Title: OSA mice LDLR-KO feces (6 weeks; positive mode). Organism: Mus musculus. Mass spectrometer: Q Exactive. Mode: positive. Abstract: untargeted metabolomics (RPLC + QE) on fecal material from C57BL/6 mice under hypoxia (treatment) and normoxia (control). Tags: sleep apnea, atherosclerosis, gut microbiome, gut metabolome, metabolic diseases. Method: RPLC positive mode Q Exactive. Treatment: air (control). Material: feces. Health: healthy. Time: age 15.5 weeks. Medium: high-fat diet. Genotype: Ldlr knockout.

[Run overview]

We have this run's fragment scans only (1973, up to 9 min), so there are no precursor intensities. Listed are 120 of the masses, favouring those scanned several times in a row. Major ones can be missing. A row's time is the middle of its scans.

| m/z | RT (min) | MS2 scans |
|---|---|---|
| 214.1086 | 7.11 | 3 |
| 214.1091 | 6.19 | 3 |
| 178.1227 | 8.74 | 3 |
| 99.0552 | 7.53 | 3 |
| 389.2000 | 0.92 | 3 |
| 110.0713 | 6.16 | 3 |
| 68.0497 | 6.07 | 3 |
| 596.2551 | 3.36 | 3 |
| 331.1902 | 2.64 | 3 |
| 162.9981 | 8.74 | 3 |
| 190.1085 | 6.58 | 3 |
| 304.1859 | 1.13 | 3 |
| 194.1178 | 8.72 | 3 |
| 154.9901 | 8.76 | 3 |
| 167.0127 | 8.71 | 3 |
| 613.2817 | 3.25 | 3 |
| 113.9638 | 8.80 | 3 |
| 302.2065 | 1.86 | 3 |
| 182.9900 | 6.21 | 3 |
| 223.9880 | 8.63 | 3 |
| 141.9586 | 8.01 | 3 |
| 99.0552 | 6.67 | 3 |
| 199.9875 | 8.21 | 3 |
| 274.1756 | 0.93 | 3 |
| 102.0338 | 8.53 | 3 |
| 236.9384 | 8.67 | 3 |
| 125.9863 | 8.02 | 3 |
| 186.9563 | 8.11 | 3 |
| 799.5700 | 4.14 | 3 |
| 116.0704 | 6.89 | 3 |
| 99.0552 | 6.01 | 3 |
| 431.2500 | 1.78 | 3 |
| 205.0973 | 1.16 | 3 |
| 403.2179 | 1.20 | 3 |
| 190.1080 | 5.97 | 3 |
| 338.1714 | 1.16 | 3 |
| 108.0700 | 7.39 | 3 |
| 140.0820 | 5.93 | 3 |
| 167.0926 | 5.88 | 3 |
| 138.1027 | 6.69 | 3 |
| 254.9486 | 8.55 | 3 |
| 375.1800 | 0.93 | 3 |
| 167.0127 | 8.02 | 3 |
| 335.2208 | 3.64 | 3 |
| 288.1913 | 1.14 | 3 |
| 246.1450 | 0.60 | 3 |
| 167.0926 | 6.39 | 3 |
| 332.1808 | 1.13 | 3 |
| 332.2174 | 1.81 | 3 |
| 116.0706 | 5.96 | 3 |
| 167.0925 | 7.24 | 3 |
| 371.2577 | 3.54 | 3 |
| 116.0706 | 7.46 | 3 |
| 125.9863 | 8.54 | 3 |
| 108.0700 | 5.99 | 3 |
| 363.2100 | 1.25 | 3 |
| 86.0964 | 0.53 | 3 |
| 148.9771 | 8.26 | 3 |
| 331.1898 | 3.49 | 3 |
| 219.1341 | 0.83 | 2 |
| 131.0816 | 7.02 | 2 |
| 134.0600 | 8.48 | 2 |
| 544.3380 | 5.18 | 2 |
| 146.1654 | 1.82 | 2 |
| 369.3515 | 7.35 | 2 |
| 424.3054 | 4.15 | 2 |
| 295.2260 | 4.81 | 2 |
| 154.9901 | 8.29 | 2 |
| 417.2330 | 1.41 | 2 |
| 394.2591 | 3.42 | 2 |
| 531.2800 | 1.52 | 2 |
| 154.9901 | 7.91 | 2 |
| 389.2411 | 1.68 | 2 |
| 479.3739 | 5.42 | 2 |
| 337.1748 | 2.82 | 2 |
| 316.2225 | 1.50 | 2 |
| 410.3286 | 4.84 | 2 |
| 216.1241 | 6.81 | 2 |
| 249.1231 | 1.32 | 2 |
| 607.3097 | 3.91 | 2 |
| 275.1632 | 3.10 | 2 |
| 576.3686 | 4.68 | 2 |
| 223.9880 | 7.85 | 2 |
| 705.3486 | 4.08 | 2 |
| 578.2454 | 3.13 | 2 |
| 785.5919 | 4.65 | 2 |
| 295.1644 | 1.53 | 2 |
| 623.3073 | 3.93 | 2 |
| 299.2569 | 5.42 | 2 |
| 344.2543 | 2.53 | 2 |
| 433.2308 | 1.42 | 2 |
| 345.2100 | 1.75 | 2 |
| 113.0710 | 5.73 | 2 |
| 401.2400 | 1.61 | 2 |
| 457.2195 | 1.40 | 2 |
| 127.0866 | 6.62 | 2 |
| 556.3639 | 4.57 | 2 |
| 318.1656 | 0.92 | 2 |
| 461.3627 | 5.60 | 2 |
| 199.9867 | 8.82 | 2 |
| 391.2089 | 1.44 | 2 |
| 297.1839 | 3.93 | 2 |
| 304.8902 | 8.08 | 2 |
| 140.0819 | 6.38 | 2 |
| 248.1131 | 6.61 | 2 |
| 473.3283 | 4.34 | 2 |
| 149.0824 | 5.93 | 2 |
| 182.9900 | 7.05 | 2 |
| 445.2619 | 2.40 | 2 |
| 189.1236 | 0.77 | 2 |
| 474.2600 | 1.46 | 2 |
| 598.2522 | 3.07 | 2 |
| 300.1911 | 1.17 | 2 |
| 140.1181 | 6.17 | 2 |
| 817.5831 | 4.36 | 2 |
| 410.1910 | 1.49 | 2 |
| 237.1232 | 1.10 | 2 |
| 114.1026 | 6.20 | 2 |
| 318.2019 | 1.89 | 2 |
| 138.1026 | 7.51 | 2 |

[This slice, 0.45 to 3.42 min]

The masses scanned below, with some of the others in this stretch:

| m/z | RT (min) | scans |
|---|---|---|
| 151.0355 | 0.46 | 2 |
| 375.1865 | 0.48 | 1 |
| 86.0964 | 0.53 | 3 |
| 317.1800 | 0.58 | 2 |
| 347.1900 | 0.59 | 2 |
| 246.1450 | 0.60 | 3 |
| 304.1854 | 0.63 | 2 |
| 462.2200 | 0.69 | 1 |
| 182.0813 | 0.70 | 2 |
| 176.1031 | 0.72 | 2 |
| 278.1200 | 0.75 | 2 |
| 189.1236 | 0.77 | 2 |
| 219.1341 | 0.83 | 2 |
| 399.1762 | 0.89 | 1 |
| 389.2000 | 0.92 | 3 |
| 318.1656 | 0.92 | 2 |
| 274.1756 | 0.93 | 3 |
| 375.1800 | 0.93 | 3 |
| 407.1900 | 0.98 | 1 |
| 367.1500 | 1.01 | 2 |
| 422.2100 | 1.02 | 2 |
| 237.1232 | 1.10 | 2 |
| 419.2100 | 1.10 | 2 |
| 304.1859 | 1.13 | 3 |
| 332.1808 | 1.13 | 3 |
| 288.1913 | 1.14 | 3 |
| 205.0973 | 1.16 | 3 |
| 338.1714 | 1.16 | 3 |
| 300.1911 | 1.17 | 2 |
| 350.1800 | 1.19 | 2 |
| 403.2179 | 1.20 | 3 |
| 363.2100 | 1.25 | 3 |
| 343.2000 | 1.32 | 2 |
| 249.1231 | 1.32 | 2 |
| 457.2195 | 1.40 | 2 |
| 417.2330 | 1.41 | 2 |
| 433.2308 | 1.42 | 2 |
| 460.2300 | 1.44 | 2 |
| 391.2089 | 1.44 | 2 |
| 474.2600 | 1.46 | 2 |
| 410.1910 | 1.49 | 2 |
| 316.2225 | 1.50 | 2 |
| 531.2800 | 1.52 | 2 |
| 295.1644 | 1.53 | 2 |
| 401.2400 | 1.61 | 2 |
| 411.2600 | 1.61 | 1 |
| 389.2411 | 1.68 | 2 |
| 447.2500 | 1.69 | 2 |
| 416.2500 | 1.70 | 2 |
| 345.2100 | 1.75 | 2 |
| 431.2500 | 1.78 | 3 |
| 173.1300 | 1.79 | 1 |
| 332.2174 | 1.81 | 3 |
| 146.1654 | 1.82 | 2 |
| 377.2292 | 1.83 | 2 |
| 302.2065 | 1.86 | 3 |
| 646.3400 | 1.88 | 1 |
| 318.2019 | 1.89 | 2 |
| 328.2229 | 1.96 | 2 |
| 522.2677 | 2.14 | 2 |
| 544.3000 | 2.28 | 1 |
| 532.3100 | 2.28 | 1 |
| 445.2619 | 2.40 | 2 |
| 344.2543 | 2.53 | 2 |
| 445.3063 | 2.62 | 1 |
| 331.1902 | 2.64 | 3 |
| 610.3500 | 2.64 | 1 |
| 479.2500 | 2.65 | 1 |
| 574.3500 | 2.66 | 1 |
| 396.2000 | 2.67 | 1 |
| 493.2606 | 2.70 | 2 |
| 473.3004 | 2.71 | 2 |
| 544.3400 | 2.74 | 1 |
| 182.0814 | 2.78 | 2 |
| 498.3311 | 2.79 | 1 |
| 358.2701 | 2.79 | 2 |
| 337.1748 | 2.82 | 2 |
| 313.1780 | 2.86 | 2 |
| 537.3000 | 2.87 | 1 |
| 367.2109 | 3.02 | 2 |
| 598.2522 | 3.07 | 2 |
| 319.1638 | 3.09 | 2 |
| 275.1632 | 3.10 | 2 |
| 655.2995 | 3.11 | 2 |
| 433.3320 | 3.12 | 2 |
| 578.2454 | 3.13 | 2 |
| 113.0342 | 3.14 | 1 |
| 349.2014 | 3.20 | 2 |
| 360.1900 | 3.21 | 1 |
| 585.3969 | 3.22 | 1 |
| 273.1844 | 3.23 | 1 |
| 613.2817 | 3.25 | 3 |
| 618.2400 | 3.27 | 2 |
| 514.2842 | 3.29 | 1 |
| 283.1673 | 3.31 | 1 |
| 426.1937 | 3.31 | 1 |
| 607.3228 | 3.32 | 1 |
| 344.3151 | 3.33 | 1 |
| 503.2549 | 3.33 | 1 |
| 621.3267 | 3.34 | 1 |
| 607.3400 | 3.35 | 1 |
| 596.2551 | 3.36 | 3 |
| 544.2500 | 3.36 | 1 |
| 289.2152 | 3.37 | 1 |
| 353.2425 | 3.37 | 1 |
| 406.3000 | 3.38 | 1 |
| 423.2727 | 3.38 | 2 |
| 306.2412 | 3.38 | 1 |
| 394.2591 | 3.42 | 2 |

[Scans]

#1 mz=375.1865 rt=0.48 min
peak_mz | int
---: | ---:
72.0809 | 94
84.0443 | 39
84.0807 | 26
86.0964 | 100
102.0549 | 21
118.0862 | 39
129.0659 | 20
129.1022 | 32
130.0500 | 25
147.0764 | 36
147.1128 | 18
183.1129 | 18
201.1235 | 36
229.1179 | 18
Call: [M+H]+ of C15H26N4O7; a weak lead is Leu-Asp-Gln, CC(C)CC(N)C(=O)NC(CC(=O)O)C(=O)NC(CCC(N)=O)C(=O)O or something close to it. Estimated probability 0.52.
Structure candidates for C15H26N4O7 [M+H]+, most likely first: Leu-Asp-Gln, CC(C)CC(N)C(=O)NC(CC(=O)O)C(=O)NC(CCC(N)=O)C(=O)O 0.16 | other 0.84
Fragment ions: 72.0809 = C4H10N+ | 84.0443 = C4H6NO+ | 84.0807 = C5H10N+ | 86.0964 = C5H12N+ | 102.0549 = C4H8NO2+ | 118.0862 = C5H12NO2+ | 129.0659 = C5H9N2O2+ | 129.1022 = C6H13N2O+ | 130.0500 = C5H8NO3+ | 147.0764 = C5H11N2O3+ | 147.1128 = C6H15N2O2+ | 183.1129 = C9H15N2O2+ loss of C6H12N2O5 | 201.1235 = C9H17N2O3+ loss of C6H10N2O4 | 229.1179 = C10H17N2O4+ loss of C5H10N2O3

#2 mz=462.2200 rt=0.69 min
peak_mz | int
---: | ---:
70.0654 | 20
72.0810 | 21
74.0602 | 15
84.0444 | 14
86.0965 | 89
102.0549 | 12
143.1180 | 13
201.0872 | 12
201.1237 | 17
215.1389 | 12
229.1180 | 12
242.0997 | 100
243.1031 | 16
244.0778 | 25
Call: Best ion formula, uncertain: C18H32N5O9+. Estimated probability 0.55.
Fragment ions: 70.0654 = C4H8N+ | 72.0810 = C4H10N+ | 74.0602 = C3H8NO+ | 84.0444 = C4H6NO+ | 86.0965 = C5H12N+ | 102.0549 = C4H8NO2+ | 143.1180 = C7H15N2O+ | 201.0872 = C8H13N2O4+ | 201.1237 = C9H17N2O3+ | 215.1389 = C10H19N2O3+ | 229.1180 = C10H17N2O4+ | 244.0778 = C5H14N3O8+

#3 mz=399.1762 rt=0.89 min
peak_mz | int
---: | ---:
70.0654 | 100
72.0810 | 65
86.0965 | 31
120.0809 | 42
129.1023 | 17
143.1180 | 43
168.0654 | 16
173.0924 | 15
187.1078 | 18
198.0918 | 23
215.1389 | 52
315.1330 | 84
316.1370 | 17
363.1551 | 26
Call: Precursor loses 2 H2O to 363.1551. By mass alone: 120.0809 C8H10N+, 86.0965 C5H12N+, 72.0810 C4H10N+, 70.0654 C4H8N+. Often a marker: 120.0809 (phenylalanine immonium), 86.0965 (leucine or isoleucine immonium), 70.0654 (proline immonium); isomers are possible. Candidate ion formulas, none certain: C18H27N2O8+ 0.19. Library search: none.

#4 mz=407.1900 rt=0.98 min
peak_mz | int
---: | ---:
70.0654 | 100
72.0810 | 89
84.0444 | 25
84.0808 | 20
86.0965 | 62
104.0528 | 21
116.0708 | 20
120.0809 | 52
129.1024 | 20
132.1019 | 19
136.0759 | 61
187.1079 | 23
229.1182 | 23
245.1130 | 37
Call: By mass alone: 120.0809 C8H10N+, 116.0708 C5H10NO2+, 86.0965 C5H12N+, 84.0808 C5H10N+, 84.0444 C4H6NO+, 72.0810 C4H10N+, 70.0654 C4H8N+. Often a marker: 120.0809 (phenylalanine immonium), 86.0965 (leucine or isoleucine immonium), 84.0808 (lysine or pipecolate immonium); isomers are possible. Formula: undetermined. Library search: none.

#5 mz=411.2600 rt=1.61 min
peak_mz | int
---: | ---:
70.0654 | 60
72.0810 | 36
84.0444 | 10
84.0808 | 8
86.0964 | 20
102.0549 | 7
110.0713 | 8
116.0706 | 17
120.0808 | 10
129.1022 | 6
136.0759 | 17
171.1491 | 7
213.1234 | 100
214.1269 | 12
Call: [M+H]+ of C20H34N4O5; probably CC(C)C(N)C(=O)NC(C(=O)N1CCCC1C(=O)N1CCCC1C(=O)O)C(C)C or a near isomer. Estimated probability 0.71.
Fragment ions: 70.0654 = C4H8N+ | 72.0810 = C4H10N+ | 84.0444 = C4H6NO+ | 84.0808 = C5H10N+ | 86.0964 = C5H12N+ | 102.0549 = C4H8NO2+ | 110.0713 = C5H8N3+ | 116.0706 = C5H10NO2+ | 120.0808 = C8H10N+ | 129.1022 = C6H13N2O+ | 136.0759 = C8H10NO+ | 171.1491 = C9H19N2O+ | 213.1234 = C10H17N2O3+ loss of C10H18N2O2

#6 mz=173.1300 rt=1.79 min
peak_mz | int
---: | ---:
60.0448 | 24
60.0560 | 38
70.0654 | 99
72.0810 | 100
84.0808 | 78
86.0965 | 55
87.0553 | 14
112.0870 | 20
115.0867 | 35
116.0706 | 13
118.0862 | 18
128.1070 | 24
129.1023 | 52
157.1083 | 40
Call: Ion C8H17N2O2+, likely [M+H]+ of C8H16N2O2; structure open. Estimated probability 0.82. Class: Carboxylic acids and derivatives.
Fragment ions: 60.0448 = C2H6NO+ loss of C6H11NO | 70.0654 = C4H8N+ loss of C4H9NO2 | 72.0810 = C4H10N+ loss of C4H7NO2 | 84.0808 = C5H10N+ loss of C3H7NO2 | 86.0965 = C5H12N+ loss of C3H5NO2 | 87.0553 = C3H7N2O+ loss of C5H10O | 115.0867 = C5H11N2O+ loss of C3H6O | 116.0706 = C5H10NO2+ loss of C3H7N | 118.0862 = C5H12NO2+ loss of C3H5N | 128.1070 = C7H14NO+ loss of CH3NO | 129.1023 = C6H13N2O+ loss of C2H4O

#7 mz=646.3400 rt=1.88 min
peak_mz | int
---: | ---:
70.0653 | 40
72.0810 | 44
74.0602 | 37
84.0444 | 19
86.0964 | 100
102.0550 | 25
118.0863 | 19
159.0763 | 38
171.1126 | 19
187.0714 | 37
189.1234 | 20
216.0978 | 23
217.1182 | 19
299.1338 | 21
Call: By mass alone: 118.0863 C5H12NO2+, 102.0550 C4H8NO2+, 86.0964 C5H12N+, 84.0444 C4H6NO+, 74.0602 C3H8NO+, 72.0810 C4H10N+, 70.0653 C4H8N+. Often a marker: 86.0964 (leucine or isoleucine immonium), 84.0444 (glutamate or glutamine fragment), 70.0653 (proline immonium); isomers are possible. Formula: undetermined. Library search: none.

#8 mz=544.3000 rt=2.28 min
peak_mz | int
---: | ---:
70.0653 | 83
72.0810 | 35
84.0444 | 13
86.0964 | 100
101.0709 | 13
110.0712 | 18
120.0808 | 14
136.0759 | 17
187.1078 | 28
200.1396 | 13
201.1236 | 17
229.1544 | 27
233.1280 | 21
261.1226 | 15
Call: Best ion formula, uncertain: C24H42N5O9+. This scan alone may not settle the call. Estimated probability 0.70.
Fragment ions: 70.0653 = C4H8N+ | 72.0810 = C4H10N+ | 84.0444 = C4H6NO+ | 86.0964 = C5H12N+ | 101.0709 = C4H9N2O+ | 110.0712 = C5H8N3+ | 120.0808 = C8H10N+ | 136.0759 = C8H10NO+ | 187.1078 = C8H15N2O3+ | 200.1396 = C9H18N3O2+ | 201.1236 = C9H17N2O3+ | 229.1544 = C11H21N2O3+ | 233.1280 = C13H17N2O2+ | 261.1226 = C14H17N2O3+

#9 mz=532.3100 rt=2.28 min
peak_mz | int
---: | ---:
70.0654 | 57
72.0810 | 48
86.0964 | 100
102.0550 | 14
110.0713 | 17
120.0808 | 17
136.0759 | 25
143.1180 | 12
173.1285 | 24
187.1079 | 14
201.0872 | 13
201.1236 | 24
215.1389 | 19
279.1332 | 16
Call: Ion C25H43N5NaO6+, likely [M+Na]+ of C25H43N5O6; structure open. Estimated probability 0.72.
Fragment ions: 70.0654 = C4H8N+ | 72.0810 = C4H10N+ | 86.0964 = C5H12N+ | 102.0550 = C4H8NO2+ | 110.0713 = C5H8N3+ | 120.0808 = C8H10N+ | 136.0759 = C8H10NO+ | 143.1180 = C7H15N2O+ | 173.1285 = C8H17N2O2+

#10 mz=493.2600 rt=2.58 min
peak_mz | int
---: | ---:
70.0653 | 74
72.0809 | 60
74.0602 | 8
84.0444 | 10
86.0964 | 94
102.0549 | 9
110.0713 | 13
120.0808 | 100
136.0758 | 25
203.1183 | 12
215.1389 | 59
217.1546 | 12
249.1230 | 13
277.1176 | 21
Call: By mass alone: 120.0808 C8H10N+, 102.0549 C4H8NO2+, 86.0964 C5H12N+, 84.0444 C4H6NO+, 74.0602 C3H8NO+, 72.0809 C4H10N+, 70.0653 C4H8N+. Often a marker: 120.0808 (phenylalanine immonium), 86.0964 (leucine or isoleucine immonium), 70.0653 (proline immonium); isomers are possible. Formula: undetermined. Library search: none.

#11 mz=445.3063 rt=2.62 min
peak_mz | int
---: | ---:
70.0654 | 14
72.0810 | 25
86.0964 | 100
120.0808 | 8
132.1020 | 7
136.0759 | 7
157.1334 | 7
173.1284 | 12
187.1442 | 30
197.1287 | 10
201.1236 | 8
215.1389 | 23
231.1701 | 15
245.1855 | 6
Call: Ion C21H41N4O6+, likely [M+H]+ of C21H40N4O6; structure open. Estimated probability 0.96.
Fragment ions: 70.0654 = C4H8N+ | 72.0810 = C4H10N+ | 86.0964 = C5H12N+ | 120.0808 = C8H10N+ | 132.1020 = C6H14NO2+ | 136.0759 = C8H10NO+ | 157.1334 = C8H17N2O+ | 173.1284 = C8H17N2O2+ | 187.1442 = C9H19N2O2+ | 197.1287 = C10H17N2O2+ | 201.1236 = C9H17N2O3+ | 215.1389 = C10H19N2O3+ | 231.1701 = C11H23N2O3+ | 245.1855 = C12H25N2O3+

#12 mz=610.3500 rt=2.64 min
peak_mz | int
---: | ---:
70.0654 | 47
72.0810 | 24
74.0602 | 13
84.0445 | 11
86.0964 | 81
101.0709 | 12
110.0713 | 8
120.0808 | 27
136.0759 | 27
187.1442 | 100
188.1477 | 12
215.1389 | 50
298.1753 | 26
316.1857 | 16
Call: By mass alone: 120.0808 C8H10N+, 101.0709 C4H9N2O+, 86.0964 C5H12N+, 84.0445 C4H6NO+, 74.0602 C3H8NO+, 72.0810 C4H10N+, 70.0654 C4H8N+. Often a marker: 120.0808 (phenylalanine immonium), 86.0964 (leucine or isoleucine immonium), 70.0654 (proline immonium); isomers are possible. Formula: undetermined. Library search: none.

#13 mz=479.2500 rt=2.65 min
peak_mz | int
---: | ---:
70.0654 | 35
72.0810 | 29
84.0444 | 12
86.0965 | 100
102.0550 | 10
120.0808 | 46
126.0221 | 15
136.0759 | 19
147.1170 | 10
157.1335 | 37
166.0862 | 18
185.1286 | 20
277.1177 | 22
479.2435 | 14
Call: Ion C23H35N4O7+, likely [M+H]+ of C23H34N4O7; structure open. Estimated probability 0.98.
Fragment ions: 70.0654 = C4H8N+ | 72.0810 = C4H10N+ | 84.0444 = C4H6NO+ | 86.0965 = C5H12N+ | 102.0550 = C4H8NO2+ | 120.0808 = C8H10N+ | 136.0759 = C8H10NO+ | 147.1170 = C11H15+ | 157.1335 = C8H17N2O+ | 166.0862 = C9H12NO2+ | 185.1286 = C9H17N2O2+ | 277.1177 = C14H17N2O4+

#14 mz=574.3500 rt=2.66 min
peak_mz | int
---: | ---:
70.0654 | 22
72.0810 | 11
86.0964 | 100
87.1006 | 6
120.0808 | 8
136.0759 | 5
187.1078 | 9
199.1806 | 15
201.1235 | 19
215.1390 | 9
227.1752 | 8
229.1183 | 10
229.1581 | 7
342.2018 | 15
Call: By mass alone: 120.0808 C8H10N+, 86.0964 C5H12N+, 72.0810 C4H10N+, 70.0654 C4H8N+. Often a marker: 86.0964 (leucine or isoleucine immonium), 70.0654 (proline immonium); isomers are possible. Formula: undetermined. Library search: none.

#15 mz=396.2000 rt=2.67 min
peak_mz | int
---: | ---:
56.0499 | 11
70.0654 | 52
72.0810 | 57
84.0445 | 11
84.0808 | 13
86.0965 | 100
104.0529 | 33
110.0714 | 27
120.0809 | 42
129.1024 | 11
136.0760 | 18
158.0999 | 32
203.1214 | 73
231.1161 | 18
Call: By mass alone: 120.0809 C8H10N+, 86.0965 C5H12N+, 84.0808 C5H10N+, 84.0445 C4H6NO+, 72.0810 C4H10N+, 70.0654 C4H8N+, 56.0499 C3H6N+. Often a marker: 120.0809 (phenylalanine immonium), 86.0965 (leucine or isoleucine immonium), 70.0654 (proline immonium); isomers are possible. Formula: undetermined. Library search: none.

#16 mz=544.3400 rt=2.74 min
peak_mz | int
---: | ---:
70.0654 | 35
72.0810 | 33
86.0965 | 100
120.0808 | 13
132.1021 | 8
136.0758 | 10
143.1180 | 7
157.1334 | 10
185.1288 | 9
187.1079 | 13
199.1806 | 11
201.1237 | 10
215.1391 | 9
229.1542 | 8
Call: By mass alone: 120.0808 C8H10N+, 86.0965 C5H12N+, 72.0810 C4H10N+, 70.0654 C4H8N+. Often a marker: 86.0965 (leucine or isoleucine immonium), 70.0654 (proline immonium); isomers are possible. Formula: undetermined. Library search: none.

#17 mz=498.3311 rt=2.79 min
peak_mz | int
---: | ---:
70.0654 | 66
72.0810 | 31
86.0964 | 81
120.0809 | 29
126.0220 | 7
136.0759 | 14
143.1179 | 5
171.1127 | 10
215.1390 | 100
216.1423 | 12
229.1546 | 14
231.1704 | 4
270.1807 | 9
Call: Best ion formula, uncertain: C24H44N5O6+. Estimated probability 0.59.
Fragment ions: 70.0654 = C4H8N+ | 72.0810 = C4H10N+ | 86.0964 = C5H12N+ | 120.0809 = C8H10N+ | 136.0759 = C8H10NO+ | 143.1179 = C7H15N2O+ | 171.1127 = C8H15N2O2+ | 215.1390 = C10H19N2O3+ | 229.1546 = C11H21N2O3+ | 231.1704 = C11H23N2O3+ | 270.1807 = C13H24N3O3+

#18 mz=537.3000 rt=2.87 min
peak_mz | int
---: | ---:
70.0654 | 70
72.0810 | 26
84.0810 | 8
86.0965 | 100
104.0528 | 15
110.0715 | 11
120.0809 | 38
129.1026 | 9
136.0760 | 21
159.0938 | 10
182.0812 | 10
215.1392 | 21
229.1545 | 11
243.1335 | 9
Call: Best ion formula, uncertain: C28H45N2O6S+. Another ion of the same compound would help confirm this. Estimated probability 0.88.
Fragment ions: 70.0654 = C4H8N+ | 72.0810 = C4H10N+ | 84.0810 = C5H10N+ | 86.0965 = C5H12N+ | 104.0528 = C4H10NS+ | 120.0809 = C8H10N+ | 129.1026 = C6H13N2O+ | 136.0760 = C8H10NO+ | 159.0938 = C7H15N2S+ | 182.0812 = C9H12NO3+ | 215.1392 = C10H19N2O3+ | 229.1545 = C11H21N2O3+ | 243.1335 = C11H19N2O4+

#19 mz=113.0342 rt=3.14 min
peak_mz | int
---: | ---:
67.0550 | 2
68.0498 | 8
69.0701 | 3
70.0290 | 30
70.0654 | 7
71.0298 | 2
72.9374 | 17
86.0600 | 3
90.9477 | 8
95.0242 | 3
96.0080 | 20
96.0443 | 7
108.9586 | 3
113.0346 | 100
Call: [M+H]+ of C4H4N2O2; a weak lead is Uracil, O=c1cc[nH]c(=O)[nH]1 or something close to it. Estimated probability 0.56.
Structure candidates for C4H4N2O2 [M+H]+, most likely first: Uracil, O=c1cc[nH]c(=O)[nH]1 0.38 | other 0.62
Fragment ions: 70.0290 = C3H4NO+ loss of HNCO | 95.0242 = C4H3N2O+ loss of H2O | 96.0080 = C4H2NO2+ loss of NH3 | 113.0346 = precursor

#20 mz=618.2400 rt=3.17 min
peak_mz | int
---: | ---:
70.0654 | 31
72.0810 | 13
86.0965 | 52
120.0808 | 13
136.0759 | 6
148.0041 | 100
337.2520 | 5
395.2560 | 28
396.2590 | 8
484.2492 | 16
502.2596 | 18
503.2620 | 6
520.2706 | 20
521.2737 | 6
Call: Ion C26H45NNaO10S2+, likely [M+Na]+ of C26H45NO10S2; structure open. Estimated probability 0.96. Class: Steroids and steroid derivatives.
Structure candidates for C26H45NO10S2 [M+Na]+, most likely first: CC(CCC(=O)NCCS(=O)(=O)O)C1CCC2C3C(OS(=O)(=O)O)CC4CC(O)CCC4(C)C3CC(O)C12C 0.10 | 3-Sulfocholyltaurine, CC(CCC(=O)NCCS(=O)(=O)O)C1CCC2C3C(O)CC4CC(OS(=O)(=O)O)CCC4(C)C3CC(O)C12C 0.09 | CC(CCC(=O)NCCS(=O)(=O)O)C1CCC2C3C(OS(=O)(=O)O)C(O)C4CC(O)CCC4(C)C3CCC12C 0.06 | other 0.75
Fragment ions: 70.0654 = C4H8N+ | 72.0810 = C4H10N+ | 86.0965 = C5H12N+ | 120.0808 = C8H10N+ | 136.0759 = C8H10NO+ | 520.2706 = C26H43NNaO6S+ loss of H2O4S

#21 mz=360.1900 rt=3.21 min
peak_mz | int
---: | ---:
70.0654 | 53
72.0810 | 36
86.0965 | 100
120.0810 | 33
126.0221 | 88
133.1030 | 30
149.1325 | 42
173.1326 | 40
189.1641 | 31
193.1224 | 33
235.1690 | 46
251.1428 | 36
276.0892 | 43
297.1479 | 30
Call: Candidate ion formulas, none certain: C19H26N3O4+ 0.51. If right, neutral C19H25N3O4, [M+H]+. If C19H26N3O4+: peaks explained: 251.1428 C18H19O+, 235.1690 C15H23O2+, 193.1224 C12H17O2+, 189.1641 C14H21+, 173.1326 C13H17+, 149.1325 C11H17+, 120.0810 C8H10N+, 86.0965 C5H12N+, 72.0810 C4H10N+, 70.0654 C4H8N+. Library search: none.

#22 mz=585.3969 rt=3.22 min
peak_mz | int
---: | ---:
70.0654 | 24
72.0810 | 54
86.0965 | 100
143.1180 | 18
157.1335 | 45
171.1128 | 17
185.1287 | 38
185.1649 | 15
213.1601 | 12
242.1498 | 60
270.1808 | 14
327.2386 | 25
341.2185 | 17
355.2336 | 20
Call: Ion C28H53N6O7+, likely [M+H]+ of C28H52N6O7; structure open. Estimated probability 0.98.
Fragment ions: 70.0654 = C4H8N+ | 72.0810 = C4H10N+ | 86.0965 = C5H12N+ | 143.1180 = C7H15N2O+ | 157.1335 = C8H17N2O+ | 171.1128 = C8H15N2O2+ | 185.1287 = C9H17N2O2+ | 185.1649 = C10H21N2O+ | 213.1601 = C11H21N2O2+ | 242.1498 = C11H20N3O3+ | 270.1808 = C13H24N3O3+ | 327.2386 = C16H31N4O3+ | 341.2185 = C16H29N4O4+ | 355.2336 = C17H31N4O4+

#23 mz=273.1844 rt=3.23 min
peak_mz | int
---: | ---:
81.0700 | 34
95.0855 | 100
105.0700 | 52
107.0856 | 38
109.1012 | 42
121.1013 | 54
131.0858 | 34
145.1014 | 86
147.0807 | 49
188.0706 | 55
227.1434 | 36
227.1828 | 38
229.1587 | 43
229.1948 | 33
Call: Precursor loses CO2 to 229.1948, C2H6O to 227.1434. By mass alone: 145.1014 C11H13+, 131.0858 C10H11+, 121.1013 C9H13+, 109.1012 C8H13+, 107.0856 C8H11+, 105.0700 C8H9+, 95.0855 C7H11+, 81.0700 C6H9+. Formula: undetermined. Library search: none.

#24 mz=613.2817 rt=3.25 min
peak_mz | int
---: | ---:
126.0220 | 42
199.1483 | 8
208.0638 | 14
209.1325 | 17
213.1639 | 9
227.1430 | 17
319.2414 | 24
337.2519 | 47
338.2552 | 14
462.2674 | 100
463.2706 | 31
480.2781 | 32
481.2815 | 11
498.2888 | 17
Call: Comes out with scan 20, and the two masses fit one molecule, C26H45NO10S2, as [M+Na]+ there and [M+NH4]+ here. [M+NH4]+ of C26H45NO10S2; a weak lead is 3-Sulfocholyltaurine, CC(CCC(=O)NCCS(=O)(=O)O)C1CCC2C3C(O)CC4CC(OS(=O)(=O)O)CCC4(C)C3CC(O)C12C or something close to it. Estimated probability 0.52.
Structure candidates for C26H45NO10S2 [M+NH4]+, most likely first: 3-Sulfocholyltaurine, CC(CCC(=O)NCCS(=O)(=O)O)C1CCC2C3C(O)CC4CC(OS(=O)(=O)O)CCC4(C)C3CC(O)C12C 0.28 | CC(CCC(=O)NCCS(=O)(=O)O)C1CCC2C3C(OS(=O)(=O)O)CC4CC(O)CCC4(C)C3CC(O)C12C 0.14 | CC(CCC(=O)NCCS(=O)(=O)O)C1CCC2C3C(O)CC4CC(O)CCC4(C)C3CC(OS(=O)(=O)O)C12C (in silico) 0.03 | other 0.55
Fragment ions: 126.0220 = C2H8NO3S+ | 199.1483 = C15H19+ | 208.0638 = C7H14NO4S+ | 213.1639 = C16H21+ | 227.1430 = C16H19O+ | 498.2888 = C23H48NO6S2+ loss of C3HNO4

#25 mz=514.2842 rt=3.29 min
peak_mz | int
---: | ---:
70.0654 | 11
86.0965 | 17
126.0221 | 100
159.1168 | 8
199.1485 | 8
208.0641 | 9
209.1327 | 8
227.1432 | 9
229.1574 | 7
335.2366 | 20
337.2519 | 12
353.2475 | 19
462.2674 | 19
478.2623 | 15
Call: Ion C26H44NO7S+, likely [M+H]+ of C26H43NO7S; structure open. Estimated probability 0.90.
Structure candidates for C26H43NO7S [M+H]+, most likely first: CC(CCC(=O)NCCS(=O)(=O)O)C1CCC2C3C(=O)C(O)C4CC(O)CCC4(C)C3CCC12C (in silico) 0.06 | 7-oxo-taurodeoxycholate, CC(CCC(=O)NCCS(=O)(=O)O)C1CCC2C3C(=O)CC4CC(O)CCC4(C)C3CC(O)C12C 0.06 | other 0.88
Fragment ions: 70.0654 = C4H8N+ | 86.0965 = C5H12N+ | 126.0221 = C2H8NO3S+ | 159.1168 = C12H15+ | 199.1485 = C15H19+ | 208.0641 = C7H14NO4S+ | 209.1327 = C16H17+ | 227.1432 = C16H19O+ | 229.1574 = C16H21O+ | 335.2366 = C24H31O+ | 337.2519 = C24H33O+ | 353.2475 = C24H33O2+ | 478.2623 = C26H40NO5S+ loss of 2 H2O

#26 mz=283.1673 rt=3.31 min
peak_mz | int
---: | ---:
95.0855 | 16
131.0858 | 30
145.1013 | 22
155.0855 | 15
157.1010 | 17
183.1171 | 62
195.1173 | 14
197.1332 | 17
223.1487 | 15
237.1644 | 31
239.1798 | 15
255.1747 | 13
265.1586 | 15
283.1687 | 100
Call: Precursor loses H2O to 265.1586. By mass alone: 157.1010 C12H13+, 155.0855 C12H11+, 145.1013 C11H13+, 131.0858 C10H11+, 95.0855 C7H11+. Formula: undetermined. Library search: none.

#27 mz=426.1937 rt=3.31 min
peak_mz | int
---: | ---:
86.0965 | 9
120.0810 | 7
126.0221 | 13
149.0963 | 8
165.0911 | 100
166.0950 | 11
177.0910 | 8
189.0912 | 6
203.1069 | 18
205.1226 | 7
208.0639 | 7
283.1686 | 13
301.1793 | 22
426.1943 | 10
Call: Ion C21H32NO6S+, likely [M+H]+ of C21H31NO6S; structure open. Estimated probability 0.83.
Fragment ions: 86.0965 = C5H12N+ | 120.0810 = C8H10N+ | 126.0221 = C2H8NO3S+ | 149.0963 = C10H13O+ | 165.0911 = C10H13O2+ | 177.0910 = C11H13O2+ | 189.0912 = C12H13O2+ | 203.1069 = C13H15O2+ | 205.1226 = C13H17O2+ | 208.0639 = C7H14NO4S+ | 283.1686 = C19H23O2+ | 301.1793 = C19H25O3+ loss of C2H7NO3S | 426.1943 = precursor

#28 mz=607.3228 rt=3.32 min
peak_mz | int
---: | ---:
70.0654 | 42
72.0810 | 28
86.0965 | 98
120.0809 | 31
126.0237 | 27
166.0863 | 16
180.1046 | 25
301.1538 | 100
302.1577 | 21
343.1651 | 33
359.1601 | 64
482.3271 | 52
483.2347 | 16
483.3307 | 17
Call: By mass alone: 120.0809 C8H10N+, 86.0965 C5H12N+, 72.0810 C4H10N+, 70.0654 C4H8N+. Often a marker: 120.0809 (phenylalanine immonium), 86.0965 (leucine or isoleucine immonium), 70.0654 (proline immonium); isomers are possible. Formula: undetermined. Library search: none.

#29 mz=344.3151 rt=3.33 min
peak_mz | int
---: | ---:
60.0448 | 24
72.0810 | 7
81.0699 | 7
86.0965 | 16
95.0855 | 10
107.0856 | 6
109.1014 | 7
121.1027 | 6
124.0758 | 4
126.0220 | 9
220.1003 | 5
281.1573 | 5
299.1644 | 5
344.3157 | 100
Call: By mass alone: 109.1014 C8H13+, 107.0856 C8H11+, 95.0855 C7H11+, 86.0965 C5H12N+, 81.0699 C6H9+, 72.0810 C4H10N+, 60.0448 C2H6NO+. Often a marker: 86.0965 (leucine or isoleucine immonium); isomers are possible. Candidate ion formulas, none certain: C20H42NO3+ 0.35. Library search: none.

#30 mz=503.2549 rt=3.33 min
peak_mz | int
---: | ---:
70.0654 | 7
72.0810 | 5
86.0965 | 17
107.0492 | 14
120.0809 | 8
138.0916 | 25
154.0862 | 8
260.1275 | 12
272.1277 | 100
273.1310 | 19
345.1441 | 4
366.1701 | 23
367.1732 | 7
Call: By mass alone: 120.0809 C8H10N+, 86.0965 C5H12N+, 72.0810 C4H10N+, 70.0654 C4H8N+. Often a marker: 86.0965 (leucine or isoleucine immonium); isomers are possible. Formula: undetermined. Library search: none.

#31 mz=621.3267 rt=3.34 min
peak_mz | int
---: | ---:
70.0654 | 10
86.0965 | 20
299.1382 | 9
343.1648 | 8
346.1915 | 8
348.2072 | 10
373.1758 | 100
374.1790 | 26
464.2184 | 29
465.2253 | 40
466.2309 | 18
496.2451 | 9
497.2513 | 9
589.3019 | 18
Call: Best ion formula, uncertain: C34H45N4O7+. Estimated probability 0.74.
Fragment ions: 70.0654 = C4H8N+ | 86.0965 = C5H12N+ | 299.1382 = C17H19N2O3+ | 343.1648 = C19H23N2O4+ | 346.1915 = C22H24N3O+ | 348.2072 = C22H26N3O+ | 373.1758 = C20H25N2O5+ | 465.2253 = C28H33O6+ loss of C6H12N4O | 497.2513 = C29H37O7+ loss of C5H8N4 | 589.3019 = C33H41N4O6+ loss of CH4O

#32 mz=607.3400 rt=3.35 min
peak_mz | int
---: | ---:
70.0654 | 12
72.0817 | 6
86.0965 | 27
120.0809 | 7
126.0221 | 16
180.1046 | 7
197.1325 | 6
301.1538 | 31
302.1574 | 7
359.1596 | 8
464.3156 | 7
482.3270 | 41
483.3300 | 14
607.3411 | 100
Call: By mass alone: 120.0809 C8H10N+, 86.0965 C5H12N+, 72.0817 C4H10N+, 70.0654 C4H8N+. Often a marker: 120.0809 (phenylalanine immonium), 86.0965 (leucine or isoleucine immonium), 70.0654 (proline immonium); isomers are possible. Candidate ion formulas, none certain: C32H51N2O7S+ 0.21. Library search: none.

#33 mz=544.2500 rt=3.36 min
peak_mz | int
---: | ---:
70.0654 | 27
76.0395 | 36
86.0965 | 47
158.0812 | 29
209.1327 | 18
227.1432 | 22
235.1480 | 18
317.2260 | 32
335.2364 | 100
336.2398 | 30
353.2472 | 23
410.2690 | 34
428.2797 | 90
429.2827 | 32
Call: By mass alone: 86.0965 C5H12N+, 76.0395 C2H6NO2+, 70.0654 C4H8N+. Often a marker: 86.0965 (leucine or isoleucine immonium), 70.0654 (proline immonium); isomers are possible. Formula: undetermined. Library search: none.

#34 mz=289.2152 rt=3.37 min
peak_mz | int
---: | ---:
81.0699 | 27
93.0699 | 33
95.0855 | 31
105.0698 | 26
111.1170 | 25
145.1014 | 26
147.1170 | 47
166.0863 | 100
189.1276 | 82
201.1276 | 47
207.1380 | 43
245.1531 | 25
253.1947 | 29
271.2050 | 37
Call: Best ion formula, uncertain: C19H29O2+. This scan alone may not settle the call. Estimated probability 0.88.
Structure candidates for C19H28O2 [M+H]+, most likely first: CC12CCC3C(CC=C4CC(O)CCC43C)C1CC=C2O 0.19 | CC12CCCC1C1CCC3CC(=O)C(=O)CC3(C)C1CC2 0.08 | Trestolone, CC1C=C2CC(=O)CCC2C2CCC3(C)C(O)CCC3C12 0.03 | other 0.70
Fragment ions: 81.0699 = C6H9+ | 93.0699 = C7H9+ loss of C12H20O2 | 95.0855 = C7H11+ loss of C12H18O2 | 105.0698 = C8H9+ loss of C11H20O2 | 111.1170 = C8H15+ loss of C11H14O2 | 145.1014 = C11H13+ loss of C8H16O2 | 147.1170 = C11H15+ loss of C8H14O2 | 189.1276 = C13H17O+ loss of C6H12O | 201.1276 = C14H17O+ loss of C5H12O | 207.1380 = C13H19O2+ loss of C6H10 | 245.1531 = C16H21O2+ loss of C3H8 | 253.1947 = C19H25+ loss of 2 H2O | 271.2050 = C19H27O+ loss of H2O

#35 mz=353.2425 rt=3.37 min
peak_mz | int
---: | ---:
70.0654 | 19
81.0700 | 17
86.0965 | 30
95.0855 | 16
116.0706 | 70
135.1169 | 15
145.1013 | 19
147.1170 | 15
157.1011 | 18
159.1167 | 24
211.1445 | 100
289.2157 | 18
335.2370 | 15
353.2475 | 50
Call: By mass alone: 159.1167 C12H15+, 157.1011 C12H13+, 147.1170 C11H15+, 145.1013 C11H13+, 135.1169 C10H15+, 116.0706 C5H10NO2+, 95.0855 C7H11+, 86.0965 C5H12N+, 81.0700 C6H9+, 70.0654 C4H8N+. Often a marker: 86.0965 (leucine or isoleucine immonium), 70.0654 (proline immonium); isomers are possible. Candidate ion formulas, none certain: C19H33N2O4+ 0.47. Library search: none.

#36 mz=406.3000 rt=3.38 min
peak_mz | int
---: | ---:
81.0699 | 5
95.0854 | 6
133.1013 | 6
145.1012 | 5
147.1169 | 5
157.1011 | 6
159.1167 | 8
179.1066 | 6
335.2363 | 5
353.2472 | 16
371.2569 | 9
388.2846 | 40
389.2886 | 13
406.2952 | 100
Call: By mass alone: 159.1167 C12H15+, 157.1011 C12H13+, 147.1169 C11H15+, 145.1012 C11H13+, 133.1013 C10H13+, 95.0854 C7H11+, 81.0699 C6H9+. Formula: undetermined. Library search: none.

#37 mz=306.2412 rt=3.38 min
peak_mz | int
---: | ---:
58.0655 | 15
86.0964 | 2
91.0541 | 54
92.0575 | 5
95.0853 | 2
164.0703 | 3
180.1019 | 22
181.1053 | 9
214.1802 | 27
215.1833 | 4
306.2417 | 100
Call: Ion C19H32NO2+, likely [M]+ of C19H32NO2; structure open. This scan alone may not settle the call. Estimated probability 0.80.
Structure candidates for C19H32NO2 [M]+, most likely first: C[N+](C)(CCCCCCCCCC(=O)O)Cc1ccccc1 (in silico) 0.17 | other 0.83
Fragment ions: 58.0655 = C3H8N+ | 86.0964 = C5H12N+ | 91.0541 = C7H7+ | 95.0853 = C7H11+ | 164.0703 = C9H10NO2+ loss of C10H22 | 180.1019 = C10H14NO2+ loss of C9H18 | 214.1802 = C12H24NO2+ loss of C7H8 | 306.2417 = precursor

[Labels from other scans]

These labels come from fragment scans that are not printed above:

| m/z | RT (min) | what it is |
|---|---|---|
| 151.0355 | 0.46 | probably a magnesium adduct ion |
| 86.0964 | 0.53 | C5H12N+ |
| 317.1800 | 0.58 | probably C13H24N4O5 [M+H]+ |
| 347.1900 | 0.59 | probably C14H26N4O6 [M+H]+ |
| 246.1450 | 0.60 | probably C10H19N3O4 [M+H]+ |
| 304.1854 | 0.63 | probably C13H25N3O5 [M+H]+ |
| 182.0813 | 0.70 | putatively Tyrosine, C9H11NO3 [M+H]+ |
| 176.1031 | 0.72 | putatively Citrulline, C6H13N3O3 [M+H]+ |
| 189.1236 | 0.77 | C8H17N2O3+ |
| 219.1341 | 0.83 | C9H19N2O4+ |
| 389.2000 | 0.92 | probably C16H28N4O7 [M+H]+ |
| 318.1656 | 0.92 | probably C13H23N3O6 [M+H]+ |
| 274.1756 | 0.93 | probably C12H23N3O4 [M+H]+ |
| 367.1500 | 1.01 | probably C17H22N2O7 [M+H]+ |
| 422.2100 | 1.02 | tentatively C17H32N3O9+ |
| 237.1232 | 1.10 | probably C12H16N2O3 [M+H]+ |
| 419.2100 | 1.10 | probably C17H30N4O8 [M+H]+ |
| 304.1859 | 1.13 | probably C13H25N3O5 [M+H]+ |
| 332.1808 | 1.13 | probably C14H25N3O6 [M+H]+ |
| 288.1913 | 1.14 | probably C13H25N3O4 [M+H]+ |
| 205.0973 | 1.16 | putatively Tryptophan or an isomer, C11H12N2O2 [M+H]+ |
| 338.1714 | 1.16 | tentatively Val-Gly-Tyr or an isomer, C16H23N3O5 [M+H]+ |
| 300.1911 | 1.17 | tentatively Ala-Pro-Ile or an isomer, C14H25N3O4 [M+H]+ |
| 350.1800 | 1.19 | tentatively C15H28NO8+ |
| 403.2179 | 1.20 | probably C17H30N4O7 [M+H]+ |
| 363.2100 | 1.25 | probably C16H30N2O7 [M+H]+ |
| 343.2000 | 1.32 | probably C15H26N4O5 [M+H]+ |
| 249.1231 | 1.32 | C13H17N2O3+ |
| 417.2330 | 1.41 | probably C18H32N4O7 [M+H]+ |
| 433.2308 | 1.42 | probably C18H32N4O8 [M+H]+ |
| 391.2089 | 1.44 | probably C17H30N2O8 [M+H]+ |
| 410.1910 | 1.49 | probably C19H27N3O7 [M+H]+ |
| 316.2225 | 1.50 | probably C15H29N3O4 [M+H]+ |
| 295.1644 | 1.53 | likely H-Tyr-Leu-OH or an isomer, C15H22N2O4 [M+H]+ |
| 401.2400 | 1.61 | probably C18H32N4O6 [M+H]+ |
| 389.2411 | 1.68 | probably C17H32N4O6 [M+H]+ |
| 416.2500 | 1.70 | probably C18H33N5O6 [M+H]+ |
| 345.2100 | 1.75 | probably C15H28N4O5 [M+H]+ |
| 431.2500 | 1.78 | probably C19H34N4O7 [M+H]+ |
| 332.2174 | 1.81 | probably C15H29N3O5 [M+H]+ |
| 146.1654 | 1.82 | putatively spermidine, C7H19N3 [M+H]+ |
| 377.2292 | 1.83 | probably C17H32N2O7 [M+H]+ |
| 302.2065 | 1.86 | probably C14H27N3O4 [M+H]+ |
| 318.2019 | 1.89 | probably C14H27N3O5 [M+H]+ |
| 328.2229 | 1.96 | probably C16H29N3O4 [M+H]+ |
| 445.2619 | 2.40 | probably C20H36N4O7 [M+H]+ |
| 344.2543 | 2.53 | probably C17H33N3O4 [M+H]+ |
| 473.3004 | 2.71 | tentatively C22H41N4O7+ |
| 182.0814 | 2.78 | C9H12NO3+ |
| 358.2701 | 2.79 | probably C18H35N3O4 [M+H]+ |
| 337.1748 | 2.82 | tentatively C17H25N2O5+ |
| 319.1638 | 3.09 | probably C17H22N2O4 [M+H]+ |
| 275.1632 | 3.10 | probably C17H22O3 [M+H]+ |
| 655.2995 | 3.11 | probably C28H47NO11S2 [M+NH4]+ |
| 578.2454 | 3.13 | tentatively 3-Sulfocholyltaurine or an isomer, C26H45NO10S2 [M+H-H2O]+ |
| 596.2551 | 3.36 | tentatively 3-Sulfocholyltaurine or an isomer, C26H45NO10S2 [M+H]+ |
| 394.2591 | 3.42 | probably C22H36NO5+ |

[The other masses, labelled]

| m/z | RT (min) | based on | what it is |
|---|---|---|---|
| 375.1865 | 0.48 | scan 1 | tentatively Leu-Asp-Gln or an isomer, C15H26N4O7 [M+H]+ |
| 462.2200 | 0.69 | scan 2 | tentatively C18H32N5O9+ |
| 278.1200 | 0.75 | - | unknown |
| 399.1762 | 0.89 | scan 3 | unknown |
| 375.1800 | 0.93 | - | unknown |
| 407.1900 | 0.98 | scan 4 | unknown |
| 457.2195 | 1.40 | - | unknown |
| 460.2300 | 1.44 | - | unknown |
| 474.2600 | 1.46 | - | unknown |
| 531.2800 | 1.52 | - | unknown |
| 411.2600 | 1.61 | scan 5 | likely CC(C)C(N)C(=O)NC(C(=O)N1CCCC1C(=O)N1CCCC1C(=O)O)C(C)C or an isomer, C20H34N4O5 [M+H]+ |
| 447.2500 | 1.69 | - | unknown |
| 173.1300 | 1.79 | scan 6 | probably C8H16N2O2 [M+H]+ |
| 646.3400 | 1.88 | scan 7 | unknown |
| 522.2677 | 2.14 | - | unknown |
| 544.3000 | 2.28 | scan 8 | tentatively C24H42N5O9+ |
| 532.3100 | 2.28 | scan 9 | probably C25H43N5O6 [M+Na]+ |
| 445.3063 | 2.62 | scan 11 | probably C21H40N4O6 [M+H]+ |
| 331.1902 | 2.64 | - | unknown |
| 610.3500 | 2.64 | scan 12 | unknown |
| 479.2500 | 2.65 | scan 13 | probably C23H34N4O7 [M+H]+ |
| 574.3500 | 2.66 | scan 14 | unknown |
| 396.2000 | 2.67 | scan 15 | unknown |
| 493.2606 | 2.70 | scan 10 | unknown |
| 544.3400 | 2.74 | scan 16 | unknown |
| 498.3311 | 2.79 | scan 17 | tentatively C24H44N5O6+ |
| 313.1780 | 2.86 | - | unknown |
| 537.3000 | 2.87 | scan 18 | tentatively C28H45N2O6S+ |
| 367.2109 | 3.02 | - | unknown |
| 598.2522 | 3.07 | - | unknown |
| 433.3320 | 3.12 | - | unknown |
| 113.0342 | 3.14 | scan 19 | tentatively Uracil or an isomer, C4H4N2O2 [M+H]+ |
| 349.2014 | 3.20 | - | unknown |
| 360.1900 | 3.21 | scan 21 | unknown |
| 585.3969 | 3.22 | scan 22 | probably C28H52N6O7 [M+H]+ |
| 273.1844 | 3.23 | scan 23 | unknown |
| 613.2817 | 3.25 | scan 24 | tentatively 3-Sulfocholyltaurine or an isomer, C26H45NO10S2 [M+NH4]+ |
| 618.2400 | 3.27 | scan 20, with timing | probably [M+Na]+ of the molecule that gives 613.2817 (tentatively 3-Sulfocholyltaurine or an isomer) |
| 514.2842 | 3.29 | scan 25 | probably C26H43NO7S [M+H]+ |
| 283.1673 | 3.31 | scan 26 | unknown |
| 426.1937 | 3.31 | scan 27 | probably C21H31NO6S [M+H]+ |
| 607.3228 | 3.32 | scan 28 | unknown |
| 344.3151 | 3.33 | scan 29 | unknown |
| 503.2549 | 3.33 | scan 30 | unknown |
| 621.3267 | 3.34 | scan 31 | tentatively C34H45N4O7+ |
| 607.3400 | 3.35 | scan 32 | unknown |
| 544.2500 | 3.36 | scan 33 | unknown |
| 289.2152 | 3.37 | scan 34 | tentatively C19H29O2+ |
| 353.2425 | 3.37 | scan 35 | unknown |
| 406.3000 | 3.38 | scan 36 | unknown |
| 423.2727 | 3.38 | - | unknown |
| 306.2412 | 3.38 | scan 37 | probably C19H32NO2 [M]+ |

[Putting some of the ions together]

- At 3.25 min, 2 masses probably come from one molecule, tentatively 3-Sulfocholyltaurine or an isomer (C26H45NO10S2): 613.2817 [M+NH4]+ and 618.2400 [M+Na]+.